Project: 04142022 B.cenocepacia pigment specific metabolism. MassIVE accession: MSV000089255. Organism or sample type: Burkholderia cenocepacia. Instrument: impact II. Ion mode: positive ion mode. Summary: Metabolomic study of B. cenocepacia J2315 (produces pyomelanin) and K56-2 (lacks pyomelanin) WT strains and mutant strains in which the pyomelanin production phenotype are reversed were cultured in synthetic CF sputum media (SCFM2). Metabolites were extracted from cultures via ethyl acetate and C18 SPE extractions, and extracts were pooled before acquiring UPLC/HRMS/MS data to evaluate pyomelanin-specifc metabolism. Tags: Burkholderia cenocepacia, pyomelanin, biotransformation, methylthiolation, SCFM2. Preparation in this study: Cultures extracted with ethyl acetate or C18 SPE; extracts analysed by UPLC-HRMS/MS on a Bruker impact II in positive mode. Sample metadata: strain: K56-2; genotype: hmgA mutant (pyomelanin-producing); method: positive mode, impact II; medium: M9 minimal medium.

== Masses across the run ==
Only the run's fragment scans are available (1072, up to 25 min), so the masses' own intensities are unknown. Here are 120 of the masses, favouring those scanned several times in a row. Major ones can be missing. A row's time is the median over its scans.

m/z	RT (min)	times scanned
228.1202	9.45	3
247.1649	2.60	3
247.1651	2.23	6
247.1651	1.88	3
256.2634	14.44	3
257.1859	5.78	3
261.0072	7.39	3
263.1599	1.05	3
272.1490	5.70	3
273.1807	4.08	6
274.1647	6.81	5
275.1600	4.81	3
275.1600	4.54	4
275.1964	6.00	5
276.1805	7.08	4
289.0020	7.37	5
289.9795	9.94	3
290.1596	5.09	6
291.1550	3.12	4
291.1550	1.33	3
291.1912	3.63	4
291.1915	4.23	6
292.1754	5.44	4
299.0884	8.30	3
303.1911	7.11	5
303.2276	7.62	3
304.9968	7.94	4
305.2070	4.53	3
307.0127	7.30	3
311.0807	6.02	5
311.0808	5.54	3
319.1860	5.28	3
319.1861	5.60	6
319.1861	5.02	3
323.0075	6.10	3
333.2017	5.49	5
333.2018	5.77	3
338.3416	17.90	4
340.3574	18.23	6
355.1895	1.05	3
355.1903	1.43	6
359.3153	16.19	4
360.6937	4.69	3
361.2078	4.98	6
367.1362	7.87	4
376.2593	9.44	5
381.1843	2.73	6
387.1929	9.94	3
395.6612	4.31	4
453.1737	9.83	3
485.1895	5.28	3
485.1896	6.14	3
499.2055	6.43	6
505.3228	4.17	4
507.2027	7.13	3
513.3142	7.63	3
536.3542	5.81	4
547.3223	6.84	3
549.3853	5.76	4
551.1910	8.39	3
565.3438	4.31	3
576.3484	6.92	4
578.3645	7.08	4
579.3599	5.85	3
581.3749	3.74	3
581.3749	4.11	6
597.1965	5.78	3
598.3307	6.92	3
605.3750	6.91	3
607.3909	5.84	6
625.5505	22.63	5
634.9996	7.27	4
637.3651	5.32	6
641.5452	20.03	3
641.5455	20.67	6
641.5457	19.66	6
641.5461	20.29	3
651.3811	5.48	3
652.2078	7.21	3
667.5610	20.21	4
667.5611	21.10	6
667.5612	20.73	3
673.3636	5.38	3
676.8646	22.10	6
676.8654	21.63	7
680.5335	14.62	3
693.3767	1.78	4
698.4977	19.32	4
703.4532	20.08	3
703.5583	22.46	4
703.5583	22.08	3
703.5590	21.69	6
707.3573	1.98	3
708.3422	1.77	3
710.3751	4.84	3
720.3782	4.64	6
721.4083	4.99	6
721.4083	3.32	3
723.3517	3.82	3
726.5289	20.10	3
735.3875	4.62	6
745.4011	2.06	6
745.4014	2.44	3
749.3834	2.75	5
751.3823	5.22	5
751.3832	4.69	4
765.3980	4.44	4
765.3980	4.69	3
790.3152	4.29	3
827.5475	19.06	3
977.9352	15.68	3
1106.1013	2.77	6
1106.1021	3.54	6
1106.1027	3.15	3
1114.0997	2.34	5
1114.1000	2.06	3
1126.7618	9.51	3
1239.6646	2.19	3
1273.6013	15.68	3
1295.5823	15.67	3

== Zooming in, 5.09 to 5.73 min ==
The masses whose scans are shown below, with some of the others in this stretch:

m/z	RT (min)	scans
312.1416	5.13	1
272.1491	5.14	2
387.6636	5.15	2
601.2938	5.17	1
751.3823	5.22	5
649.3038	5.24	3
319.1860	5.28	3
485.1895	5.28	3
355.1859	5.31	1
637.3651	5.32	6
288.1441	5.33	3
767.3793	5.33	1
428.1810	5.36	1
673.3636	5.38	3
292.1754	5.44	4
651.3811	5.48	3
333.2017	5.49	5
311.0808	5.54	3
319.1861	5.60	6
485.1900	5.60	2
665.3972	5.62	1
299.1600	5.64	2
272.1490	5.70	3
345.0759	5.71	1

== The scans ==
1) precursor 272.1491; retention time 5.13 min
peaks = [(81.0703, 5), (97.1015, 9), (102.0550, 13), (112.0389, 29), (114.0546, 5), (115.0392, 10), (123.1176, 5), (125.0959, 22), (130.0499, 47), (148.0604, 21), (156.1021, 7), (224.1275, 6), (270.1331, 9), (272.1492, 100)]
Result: Ion formula C13H22NO5+; adduct and structure open. Class: Carboxylic acids and derivatives.
Assigned peaks: 272.1492 C13H22NO5+ precursor; 224.1275 C12H18NO3+ loss of CH4O2; 156.1021 C8H14NO2+ loss of C5H8O3; 148.0604 C5H10NO4+ loss of C8H12O; 130.0499 C5H8NO3+ loss of C8H14O2; 125.0959 C8H13O+ loss of C5H9NO4; 123.1176 C9H15+ loss of C4H7NO5; 115.0392 C5H7O3+ loss of C8H15NO2; 114.0546 C5H8NO2+ loss of C8H14O3; 112.0389 C5H6NO2+ loss of C8H16O3; 102.0550 C4H8NO2+ loss of C9H14O3; 97.1015 C7H13+ loss of C6H9NO5; 81.0703 C6H9+ loss of C7H13NO5

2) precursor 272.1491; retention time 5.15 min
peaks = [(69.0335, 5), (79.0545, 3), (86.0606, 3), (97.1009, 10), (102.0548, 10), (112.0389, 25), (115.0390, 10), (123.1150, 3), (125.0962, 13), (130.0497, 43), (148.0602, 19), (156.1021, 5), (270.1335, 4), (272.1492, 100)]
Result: Ion formula C13H22NO5+; adduct and structure open. Class: Carboxylic acids and derivatives.
Assigned peaks: 272.1492 C13H22NO5+ precursor; 156.1021 C8H14NO2+ loss of C5H8O3; 148.0602 C5H10NO4+ loss of C8H12O; 130.0497 C5H8NO3+ loss of C8H14O2; 125.0962 C8H13O+ loss of C5H9NO4; 115.0390 C5H7O3+ loss of C8H15NO2; 112.0389 C5H6NO2+ loss of C8H16O3; 102.0548 C4H8NO2+ loss of C9H14O3; 97.1009 C7H13+ loss of C6H9NO5; 86.0606 C4H8NO+ loss of C9H14O4; 79.0545 C6H7+ loss of C7H15NO5; 69.0335 C4H5O+

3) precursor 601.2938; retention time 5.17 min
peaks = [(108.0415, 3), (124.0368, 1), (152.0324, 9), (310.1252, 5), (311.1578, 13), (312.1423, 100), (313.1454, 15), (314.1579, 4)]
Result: Ion C26H46N2NaO12+, likely [2M+Na]+ of C13H23NO6; structure open. Class: Carboxylic acids and derivatives. Another ion of the same compound would help confirm this.
Assigned peaks: 312.1423 C13H23NNaO6+; 311.1578 C13H24N2NaO5+; 310.1252 C13H21NNaO6+; 152.0324 C5H7NNaO3+

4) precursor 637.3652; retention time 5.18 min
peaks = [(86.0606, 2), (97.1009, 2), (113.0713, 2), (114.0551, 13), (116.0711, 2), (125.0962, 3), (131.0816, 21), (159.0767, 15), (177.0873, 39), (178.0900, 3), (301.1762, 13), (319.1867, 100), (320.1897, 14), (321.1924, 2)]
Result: Ion formula probably C28H53N4O12+.
Assigned peaks: 319.1867 C14H27N2O6+; 301.1762 C14H25N2O5+; 177.0873 C6H13N2O4+; 159.0767 C6H11N2O3+; 114.0551 C5H8NO2+

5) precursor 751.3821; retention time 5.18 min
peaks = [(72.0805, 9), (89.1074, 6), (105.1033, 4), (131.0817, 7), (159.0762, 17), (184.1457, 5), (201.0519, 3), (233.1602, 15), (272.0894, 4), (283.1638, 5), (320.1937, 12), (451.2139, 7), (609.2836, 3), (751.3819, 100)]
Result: Ion C30H55N8O14+, likely [M+H]+ of C30H54N8O14; structure open.
Assigned peaks: 751.3819 C30H55N8O14+ precursor; 609.2836 C22H41N8O12+ loss of C8H14O2; 320.1937 C12H26N5O5+; 283.1638 C12H21N5O3+•; 272.0894 C11H10N7O2+; 233.1602 C9H21N4O3+; 201.0519 C8H5N6O+; 159.0762 C6H11N2O3+; 89.1074 C4H13N2+; 72.0805 C4H10N+

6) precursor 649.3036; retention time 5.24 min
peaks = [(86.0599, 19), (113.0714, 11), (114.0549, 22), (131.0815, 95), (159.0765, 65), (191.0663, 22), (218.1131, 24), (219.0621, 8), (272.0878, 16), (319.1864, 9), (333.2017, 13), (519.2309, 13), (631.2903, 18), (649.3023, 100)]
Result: Ion C26H45N6O13+, likely [M+H]+ of C26H44N6O13; structure open.
Assigned peaks: 649.3023 C26H45N6O13+ precursor; 519.2309 C21H35N4O11+ loss of C5H10N2O2; 333.2017 C15H29N2O6+; 319.1864 C14H27N2O6+; 272.0878 C10H14N3O6+; 218.1131 C8H16N3O4+; 191.0663 C6H11N2O5+; 159.0765 C6H11N2O3+; 114.0549 C5H8NO2+; 113.0714 C5H9N2O+; 86.0599 C4H8NO+

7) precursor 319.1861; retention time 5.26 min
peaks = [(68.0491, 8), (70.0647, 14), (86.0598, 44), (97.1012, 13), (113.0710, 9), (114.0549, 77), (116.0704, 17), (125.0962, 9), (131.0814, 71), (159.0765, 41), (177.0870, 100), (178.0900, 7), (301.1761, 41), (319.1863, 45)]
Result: Ion formula C14H27N2O6+; adduct and structure open. Class: Carboxylic acids and derivatives.
Assigned peaks: 319.1863 C14H27N2O6+ precursor; 301.1761 C14H25N2O5+ loss of H2O; 177.0870 C6H13N2O4+ loss of C8H14O2; 159.0765 C6H11N2O3+ loss of C8H16O3; 125.0962 C8H13O+ loss of C6H14N2O5; 116.0704 C5H10NO2+; 114.0549 C5H8NO2+; 113.0710 C5H9N2O+; 97.1012 C7H13+; 86.0598 C4H8NO+; 70.0647 C4H8N+; 68.0491 C4H6N+

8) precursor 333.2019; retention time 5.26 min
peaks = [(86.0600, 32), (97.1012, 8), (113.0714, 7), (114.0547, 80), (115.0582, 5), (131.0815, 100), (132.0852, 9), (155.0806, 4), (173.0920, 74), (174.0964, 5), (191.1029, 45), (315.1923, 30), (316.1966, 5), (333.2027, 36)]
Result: Ion C15H29N2O6+, likely [M+H]+ of C15H28N2O6; structure open. Class: Carboxylic acids and derivatives.
Assigned peaks: 333.2027 C15H29N2O6+ precursor; 315.1923 C15H27N2O5+ loss of H2O; 191.1029 C7H15N2O4+ loss of C8H14O2; 173.0920 C7H13N2O3+ loss of C8H16O3; 114.0547 C5H8NO2+; 113.0714 C5H9N2O+; 97.1012 C7H13+; 86.0600 C4H8NO+

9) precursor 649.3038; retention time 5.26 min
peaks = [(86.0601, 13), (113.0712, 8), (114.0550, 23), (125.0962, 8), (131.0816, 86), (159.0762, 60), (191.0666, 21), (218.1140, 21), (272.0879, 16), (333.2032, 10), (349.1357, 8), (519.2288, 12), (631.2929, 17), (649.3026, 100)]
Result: Ion C26H45N6O13+, likely [M+H]+ of C26H44N6O13; structure open.
Assigned peaks: 649.3026 C26H45N6O13+ precursor; 631.2929 C26H43N6O12+ loss of H2O; 519.2288 C21H35N4O11+ loss of C5H10N2O2; 349.1357 C12H21N4O8+; 272.0879 C10H14N3O6+; 218.1140 C8H16N3O4+; 191.0666 C6H11N2O5+; 159.0762 C6H11N2O3+; 125.0962 C8H13O+; 114.0550 C5H8NO2+; 113.0712 C5H9N2O+; 86.0601 C4H8NO+

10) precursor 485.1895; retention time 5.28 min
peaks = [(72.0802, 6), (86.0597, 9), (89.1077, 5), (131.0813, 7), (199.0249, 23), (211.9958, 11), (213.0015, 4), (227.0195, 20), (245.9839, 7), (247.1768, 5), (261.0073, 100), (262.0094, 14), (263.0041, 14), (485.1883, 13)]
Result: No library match. No formula scored well. Small ions: 89.1077 C4H13N2+, 86.0597 C4H8NO+, 72.0802 C4H10N+.

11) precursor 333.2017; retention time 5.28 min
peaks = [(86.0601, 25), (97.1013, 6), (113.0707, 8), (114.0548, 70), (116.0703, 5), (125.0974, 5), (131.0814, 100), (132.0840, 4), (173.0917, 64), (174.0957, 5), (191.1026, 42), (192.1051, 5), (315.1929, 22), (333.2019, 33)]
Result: Ion C15H29N2O6+, likely [M+H]+ of C15H28N2O6; structure open.
Assigned peaks: 333.2019 C15H29N2O6+ precursor; 191.1026 C7H15N2O4+ loss of C8H14O2; 173.0917 C7H13N2O3+ loss of C8H16O3; 116.0703 C5H10NO2+; 114.0548 C5H8NO2+; 113.0707 C5H9N2O+; 97.1013 C7H13+; 86.0601 C4H8NO+

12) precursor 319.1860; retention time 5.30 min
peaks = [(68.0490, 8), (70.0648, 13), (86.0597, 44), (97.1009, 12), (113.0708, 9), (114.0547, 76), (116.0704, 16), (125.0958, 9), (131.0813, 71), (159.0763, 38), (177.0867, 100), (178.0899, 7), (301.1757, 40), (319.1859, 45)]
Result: Ion formula C14H27N2O6+; adduct and structure open. Class: Carboxylic acids and derivatives.
Assigned peaks: 319.1859 C14H27N2O6+ precursor; 301.1757 C14H25N2O5+ loss of H2O; 177.0867 C6H13N2O4+ loss of C8H14O2; 159.0763 C6H11N2O3+ loss of C8H16O3; 125.0958 C8H13O+ loss of C6H14N2O5; 116.0704 C5H10NO2+; 114.0547 C5H8NO2+; 113.0708 C5H9N2O+; 97.1009 C7H13+; 86.0597 C4H8NO+; 70.0648 C4H8N+; 68.0490 C4H6N+

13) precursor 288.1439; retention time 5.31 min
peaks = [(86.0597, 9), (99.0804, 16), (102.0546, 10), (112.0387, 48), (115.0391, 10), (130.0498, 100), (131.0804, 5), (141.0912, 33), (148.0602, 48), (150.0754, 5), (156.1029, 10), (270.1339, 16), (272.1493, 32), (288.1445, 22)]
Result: Ion C13H22NO6+, likely [M+H]+ of C13H21NO6; structure open. Class: Carboxylic acids and derivatives.
Assigned peaks: 288.1445 C13H22NO6+ precursor; 270.1339 C13H20NO5+ loss of H2O; 156.1029 C8H14NO2+ loss of C5H8O4; 150.0754 C5H12NO4+ loss of C8H10O2; 148.0602 C5H10NO4+ loss of C8H12O2; 141.0912 C8H13O2+ loss of C5H9NO4; 130.0498 C5H8NO3+ loss of C8H14O3; 115.0391 C5H7O3+ loss of C8H15NO3; 112.0387 C5H6NO2+ loss of C8H16O4; 102.0546 C4H8NO2+ loss of C9H14O4; 99.0804 C6H11O+ loss of C7H11NO5; 86.0597 C4H8NO+
Candidates for C13H21NO6 [M+H]+, with the chance of each: CCCCCC(=O)CC(=O)NC(CCC(=O)O)C(=O)O (in silico) 0.17; none of these 0.83

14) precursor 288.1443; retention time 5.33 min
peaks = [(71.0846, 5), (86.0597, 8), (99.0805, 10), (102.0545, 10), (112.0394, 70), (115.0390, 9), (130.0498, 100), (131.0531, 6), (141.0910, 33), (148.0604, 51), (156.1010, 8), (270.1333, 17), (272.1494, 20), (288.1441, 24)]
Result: Ion C13H22NO6+, likely [M+H]+ of C13H21NO6; structure open. Class: Carboxylic acids and derivatives.
Assigned peaks: 288.1441 C13H22NO6+ precursor; 270.1333 C13H20NO5+ loss of H2O; 156.1010 C8H14NO2+ loss of C5H8O4; 148.0604 C5H10NO4+ loss of C8H12O2; 141.0910 C8H13O2+ loss of C5H9NO4; 130.0498 C5H8NO3+ loss of C8H14O3; 115.0390 C5H7O3+ loss of C8H15NO3; 112.0394 C5H6NO2+ loss of C8H16O4; 102.0545 C4H8NO2+ loss of C9H14O4; 99.0805 C6H11O+ loss of C7H11NO5; 86.0597 C4H8NO+; 71.0846 C5H11+
Candidates for C13H21NO6 [M+H]+, with the chance of each: CCCCCC(=O)CC(=O)NC(CCC(=O)O)C(=O)O (in silico) 0.17; none of these 0.83

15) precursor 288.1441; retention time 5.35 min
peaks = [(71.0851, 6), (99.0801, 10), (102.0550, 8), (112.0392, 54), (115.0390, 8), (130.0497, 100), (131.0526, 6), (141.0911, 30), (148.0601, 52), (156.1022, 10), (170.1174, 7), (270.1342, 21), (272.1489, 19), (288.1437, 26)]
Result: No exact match. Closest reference: Glu-C7:0, CCCCCCC(=O)NC(CCC(=O)O)C(=O)O ([M+H]+ 260.1492), shifted by +27.9949 (+CO). So [M+H]+ of C13H21NO6. The link is tentative.
Assigned peaks: 288.1437 C13H22NO6+ precursor; 148.0601 C5H10NO4+ loss of C8H12O2; 141.0911 C8H13O2+ loss of C5H9NO4; 130.0497 C5H8NO3+ loss of C8H14O3; 112.0392 C5H6NO2+ loss of C8H16O4; 102.0550 C4H8NO2+ loss of C9H14O4

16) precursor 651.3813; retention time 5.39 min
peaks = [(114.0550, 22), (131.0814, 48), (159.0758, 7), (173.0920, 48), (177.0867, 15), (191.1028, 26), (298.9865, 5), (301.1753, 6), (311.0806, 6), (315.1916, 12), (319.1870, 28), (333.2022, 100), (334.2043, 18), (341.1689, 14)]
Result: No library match. No formula scored well. Small ions: 173.0920 C7H13N2O3+, 114.0550 C5H8NO2+.

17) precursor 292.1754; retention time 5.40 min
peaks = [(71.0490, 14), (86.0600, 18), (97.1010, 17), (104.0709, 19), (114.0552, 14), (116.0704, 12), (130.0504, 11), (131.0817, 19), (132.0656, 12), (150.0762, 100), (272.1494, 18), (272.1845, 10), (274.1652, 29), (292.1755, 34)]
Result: Ion C13H26NO6+, likely [M+H]+ of C13H25NO6; structure open.
Assigned peaks: 292.1755 C13H26NO6+ precursor; 274.1652 C13H24NO5+ loss of H2O; 150.0762 C5H12NO4+ loss of C8H14O2; 132.0656 C5H10NO3+ loss of C8H16O3; 130.0504 C5H8NO3+ loss of C8H18O3; 116.0704 C5H10NO2+ loss of C8H16O4; 114.0552 C5H8NO2+ loss of C8H18O4; 104.0709 C4H10NO2+ loss of C9H16O4; 97.1010 C7H13+ loss of C6H13NO6; 86.0600 C4H8NO+; 71.0490 C4H7O+

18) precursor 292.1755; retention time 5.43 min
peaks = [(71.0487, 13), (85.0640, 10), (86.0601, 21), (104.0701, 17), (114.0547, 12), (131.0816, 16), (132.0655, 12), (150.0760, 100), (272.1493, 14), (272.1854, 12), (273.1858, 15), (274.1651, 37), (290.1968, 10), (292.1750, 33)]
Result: Ion C13H26NO6+, likely [M+H]+ of C13H25NO6; structure open.
Assigned peaks: 292.1750 C13H26NO6+ precursor; 274.1651 C13H24NO5+ loss of H2O; 150.0760 C5H12NO4+ loss of C8H14O2; 132.0655 C5H10NO3+ loss of C8H16O3; 114.0547 C5H8NO2+ loss of C8H18O4; 104.0701 C4H10NO2+ loss of C9H16O4; 86.0601 C4H8NO+; 85.0640 C5H9O+; 71.0487 C4H7O+

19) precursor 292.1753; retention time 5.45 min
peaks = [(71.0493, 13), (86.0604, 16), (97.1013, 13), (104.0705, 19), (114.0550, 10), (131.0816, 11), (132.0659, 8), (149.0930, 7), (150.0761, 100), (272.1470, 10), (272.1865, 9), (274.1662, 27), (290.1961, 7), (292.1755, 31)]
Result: Ion C13H26NO6+, likely [M+H]+ of C13H25NO6; structure open.
Assigned peaks: 292.1755 C13H26NO6+ precursor; 150.0761 C5H12NO4+ loss of C8H14O2; 132.0659 C5H10NO3+ loss of C8H16O3; 114.0550 C5H8NO2+ loss of C8H18O4; 104.0705 C4H10NO2+ loss of C9H16O4; 97.1013 C7H13+ loss of C6H13NO6; 86.0604 C4H8NO+; 71.0493 C4H7O+

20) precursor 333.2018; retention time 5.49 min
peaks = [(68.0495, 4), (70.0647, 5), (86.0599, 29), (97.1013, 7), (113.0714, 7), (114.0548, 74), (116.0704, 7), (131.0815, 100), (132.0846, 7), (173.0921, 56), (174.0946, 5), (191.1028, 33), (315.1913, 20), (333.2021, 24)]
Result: Ion formula C15H29N2O6+; adduct and structure open. Class: Carboxylic acids and derivatives.
Assigned peaks: 333.2021 C15H29N2O6+ precursor; 315.1913 C15H27N2O5+ loss of H2O; 191.1028 C7H15N2O4+ loss of C8H14O2; 173.0921 C7H13N2O3+ loss of C8H16O3; 116.0704 C5H10NO2+; 114.0548 C5H8NO2+; 113.0714 C5H9N2O+; 97.1013 C7H13+; 86.0599 C4H8NO+; 70.0647 C4H8N+; 68.0495 C4H6N+

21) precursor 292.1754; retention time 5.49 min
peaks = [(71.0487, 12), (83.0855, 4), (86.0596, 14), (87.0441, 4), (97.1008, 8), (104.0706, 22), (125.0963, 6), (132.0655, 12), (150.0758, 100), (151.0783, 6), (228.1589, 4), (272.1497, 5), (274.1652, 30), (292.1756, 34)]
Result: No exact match. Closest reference: a known compound, CCCCCC(O)CC(=O)NC(CCO)C(=O)O ([M+H]+ 262.1649), shifted by +30.0106 (+CH2O). Likely C13H25NO6, observed as [M+H]+. The formula is firmer than the structure.
Assigned peaks: 292.1756 C13H26NO6+ precursor; 274.1652 C13H24NO5+ loss of H2O; 228.1589 C12H22NO3+ loss of CH2O2 + H2O; 150.0758 C5H12NO4+ loss of C8H14O2; 132.0655 C5H10NO3+ loss of C8H16O3; 125.0963 C8H13O+ loss of C5H13NO5; 104.0706 C4H10NO2+ loss of C9H16O4; 97.1008 C7H13+ loss of C6H13NO6; 86.0596 C4H8NO+; 83.0855 C6H11+

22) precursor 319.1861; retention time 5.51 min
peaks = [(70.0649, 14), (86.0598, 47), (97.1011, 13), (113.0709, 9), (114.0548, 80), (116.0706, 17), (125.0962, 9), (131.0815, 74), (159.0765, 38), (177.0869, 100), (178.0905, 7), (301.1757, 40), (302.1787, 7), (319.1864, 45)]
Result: Ion formula C14H27N2O6+; adduct and structure open. Class: Carboxylic acids and derivatives.
Assigned peaks: 319.1864 C14H27N2O6+ precursor; 301.1757 C14H25N2O5+ loss of H2O; 177.0869 C6H13N2O4+ loss of C8H14O2; 159.0765 C6H11N2O3+ loss of C8H16O3; 125.0962 C8H13O+ loss of C6H14N2O5; 116.0706 C5H10NO2+; 114.0548 C5H8NO2+; 113.0709 C5H9N2O+; 97.1011 C7H13+; 86.0598 C4H8NO+; 70.0649 C4H8N+

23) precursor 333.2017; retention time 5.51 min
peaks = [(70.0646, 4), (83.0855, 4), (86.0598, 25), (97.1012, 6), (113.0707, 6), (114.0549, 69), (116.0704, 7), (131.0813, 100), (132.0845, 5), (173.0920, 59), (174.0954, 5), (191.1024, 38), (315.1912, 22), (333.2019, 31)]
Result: Ion formula C15H29N2O6+; adduct and structure open. Class: Carboxylic acids and derivatives.
Assigned peaks: 333.2019 C15H29N2O6+ precursor; 315.1912 C15H27N2O5+ loss of H2O; 191.1024 C7H15N2O4+ loss of C8H14O2; 173.0920 C7H13N2O3+ loss of C8H16O3; 116.0704 C5H10NO2+; 114.0549 C5H8NO2+; 113.0707 C5H9N2O+; 97.1012 C7H13+; 86.0598 C4H8NO+; 83.0855 C6H11+; 70.0646 C4H8N+

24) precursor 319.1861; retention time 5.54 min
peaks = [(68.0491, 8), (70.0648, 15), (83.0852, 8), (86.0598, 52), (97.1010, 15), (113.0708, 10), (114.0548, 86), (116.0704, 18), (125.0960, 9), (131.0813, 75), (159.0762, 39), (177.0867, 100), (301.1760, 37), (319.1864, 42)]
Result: Ion formula C14H27N2O6+; adduct and structure open.
Assigned peaks: 319.1864 C14H27N2O6+ precursor; 301.1760 C14H25N2O5+ loss of H2O; 177.0867 C6H13N2O4+ loss of C8H14O2; 159.0762 C6H11N2O3+ loss of C8H16O3; 125.0960 C8H13O+ loss of C6H14N2O5; 116.0704 C5H10NO2+; 114.0548 C5H8NO2+; 113.0708 C5H9N2O+; 97.1010 C7H13+; 86.0598 C4H8NO+; 83.0852 C6H11+; 70.0648 C4H8N+; 68.0491 C4H6N+

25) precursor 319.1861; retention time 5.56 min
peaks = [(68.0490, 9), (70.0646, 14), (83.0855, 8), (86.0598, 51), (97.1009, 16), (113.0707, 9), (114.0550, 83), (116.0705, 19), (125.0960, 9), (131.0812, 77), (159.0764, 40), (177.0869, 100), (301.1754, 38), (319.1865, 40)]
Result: Ion formula C14H27N2O6+; adduct and structure open. Class: Carboxylic acids and derivatives.
Assigned peaks: 319.1865 C14H27N2O6+ precursor; 301.1754 C14H25N2O5+ loss of H2O; 177.0869 C6H13N2O4+ loss of C8H14O2; 159.0764 C6H11N2O3+ loss of C8H16O3; 125.0960 C8H13O+ loss of C6H14N2O5; 116.0705 C5H10NO2+; 114.0550 C5H8NO2+; 113.0707 C5H9N2O+; 97.1009 C7H13+; 86.0598 C4H8NO+; 83.0855 C6H11+; 70.0646 C4H8N+; 68.0490 C4H6N+

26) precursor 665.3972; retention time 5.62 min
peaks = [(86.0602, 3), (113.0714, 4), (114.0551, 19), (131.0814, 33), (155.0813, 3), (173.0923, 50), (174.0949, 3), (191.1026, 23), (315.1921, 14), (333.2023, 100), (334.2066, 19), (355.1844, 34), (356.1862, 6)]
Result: Possibly a dimer of the ion at 333.2023. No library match. No formula scored well. Small ions: 173.0923 C7H13N2O3+, 114.0551 C5H8NO2+.

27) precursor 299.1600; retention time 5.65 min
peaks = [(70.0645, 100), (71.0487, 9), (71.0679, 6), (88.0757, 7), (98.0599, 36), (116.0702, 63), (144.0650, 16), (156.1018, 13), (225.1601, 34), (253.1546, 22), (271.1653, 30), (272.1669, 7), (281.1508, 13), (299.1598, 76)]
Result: Ion formula C14H23N2O5+; adduct and structure open. Class: Carboxylic acids and derivatives.
Assigned peaks: 299.1598 C14H23N2O5+ precursor; 271.1653 C13H23N2O4+ loss of CO; 253.1546 C13H21N2O3+ loss of CH2O2; 225.1601 C12H21N2O2+ loss of C2H2O3; 156.1018 C8H14NO2+ loss of C6H9NO3; 144.0650 C6H10NO3+ loss of C8H13NO2; 116.0702 C5H10NO2+ loss of C9H13NO3; 98.0599 C5H8NO+; 88.0757 C4H10NO+; 71.0487 C4H7O+; 70.0645 C4H8N+

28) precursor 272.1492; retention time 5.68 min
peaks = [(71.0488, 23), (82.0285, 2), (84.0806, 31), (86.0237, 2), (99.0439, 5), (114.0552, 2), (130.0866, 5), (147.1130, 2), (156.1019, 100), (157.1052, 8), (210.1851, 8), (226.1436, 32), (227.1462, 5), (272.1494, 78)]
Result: Ion C13H22NO5+, likely [M+H]+ of C13H21NO5; structure open.
Assigned peaks: 272.1494 C13H22NO5+ precursor; 226.1436 C12H20NO3+ loss of CH2O2; 156.1019 C8H14NO2+ loss of C5H8O3; 130.0866 C6H12NO2+ loss of C7H10O3; 99.0439 C5H7O2+ loss of C8H15NO3; 84.0806 C5H10N+ loss of C8H12O5; 71.0488 C4H7O+

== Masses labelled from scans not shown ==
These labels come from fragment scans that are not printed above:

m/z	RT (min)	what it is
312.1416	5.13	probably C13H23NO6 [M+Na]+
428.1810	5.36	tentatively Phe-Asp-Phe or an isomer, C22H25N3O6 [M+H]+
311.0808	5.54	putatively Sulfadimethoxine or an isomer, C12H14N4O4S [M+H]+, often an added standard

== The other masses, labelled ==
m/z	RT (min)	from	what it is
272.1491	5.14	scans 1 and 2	C13H22NO5+
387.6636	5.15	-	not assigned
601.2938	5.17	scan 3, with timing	probably [2M+Na]+ of the molecule that gives 312.1416 (C13H23NO6)
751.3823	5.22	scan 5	probably C30H54N8O14 [M+H]+
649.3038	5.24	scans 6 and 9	probably C26H44N6O13 [M+H]+
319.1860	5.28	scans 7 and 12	C14H27N2O6+
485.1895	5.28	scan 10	not assigned
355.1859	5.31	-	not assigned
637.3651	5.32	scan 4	tentatively C28H53N4O12+
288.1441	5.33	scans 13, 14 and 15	probably C13H21NO6 [M+H]+
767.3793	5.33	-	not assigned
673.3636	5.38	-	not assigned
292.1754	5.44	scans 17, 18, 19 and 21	probably C13H25NO6 [M+H]+
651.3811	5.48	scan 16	not assigned
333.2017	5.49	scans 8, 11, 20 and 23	probably C15H28N2O6 [M+H]+
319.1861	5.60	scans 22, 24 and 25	C14H27N2O6+
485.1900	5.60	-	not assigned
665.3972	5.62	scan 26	not assigned
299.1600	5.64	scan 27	C14H23N2O5+
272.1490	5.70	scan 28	probably C13H21NO5 [M+H]+
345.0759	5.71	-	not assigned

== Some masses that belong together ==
- At 5.13 min, 2 masses probably come from one molecule, C13H23NO6: 312.1416 [M+Na]+ and 601.2938 [2M+Na]+.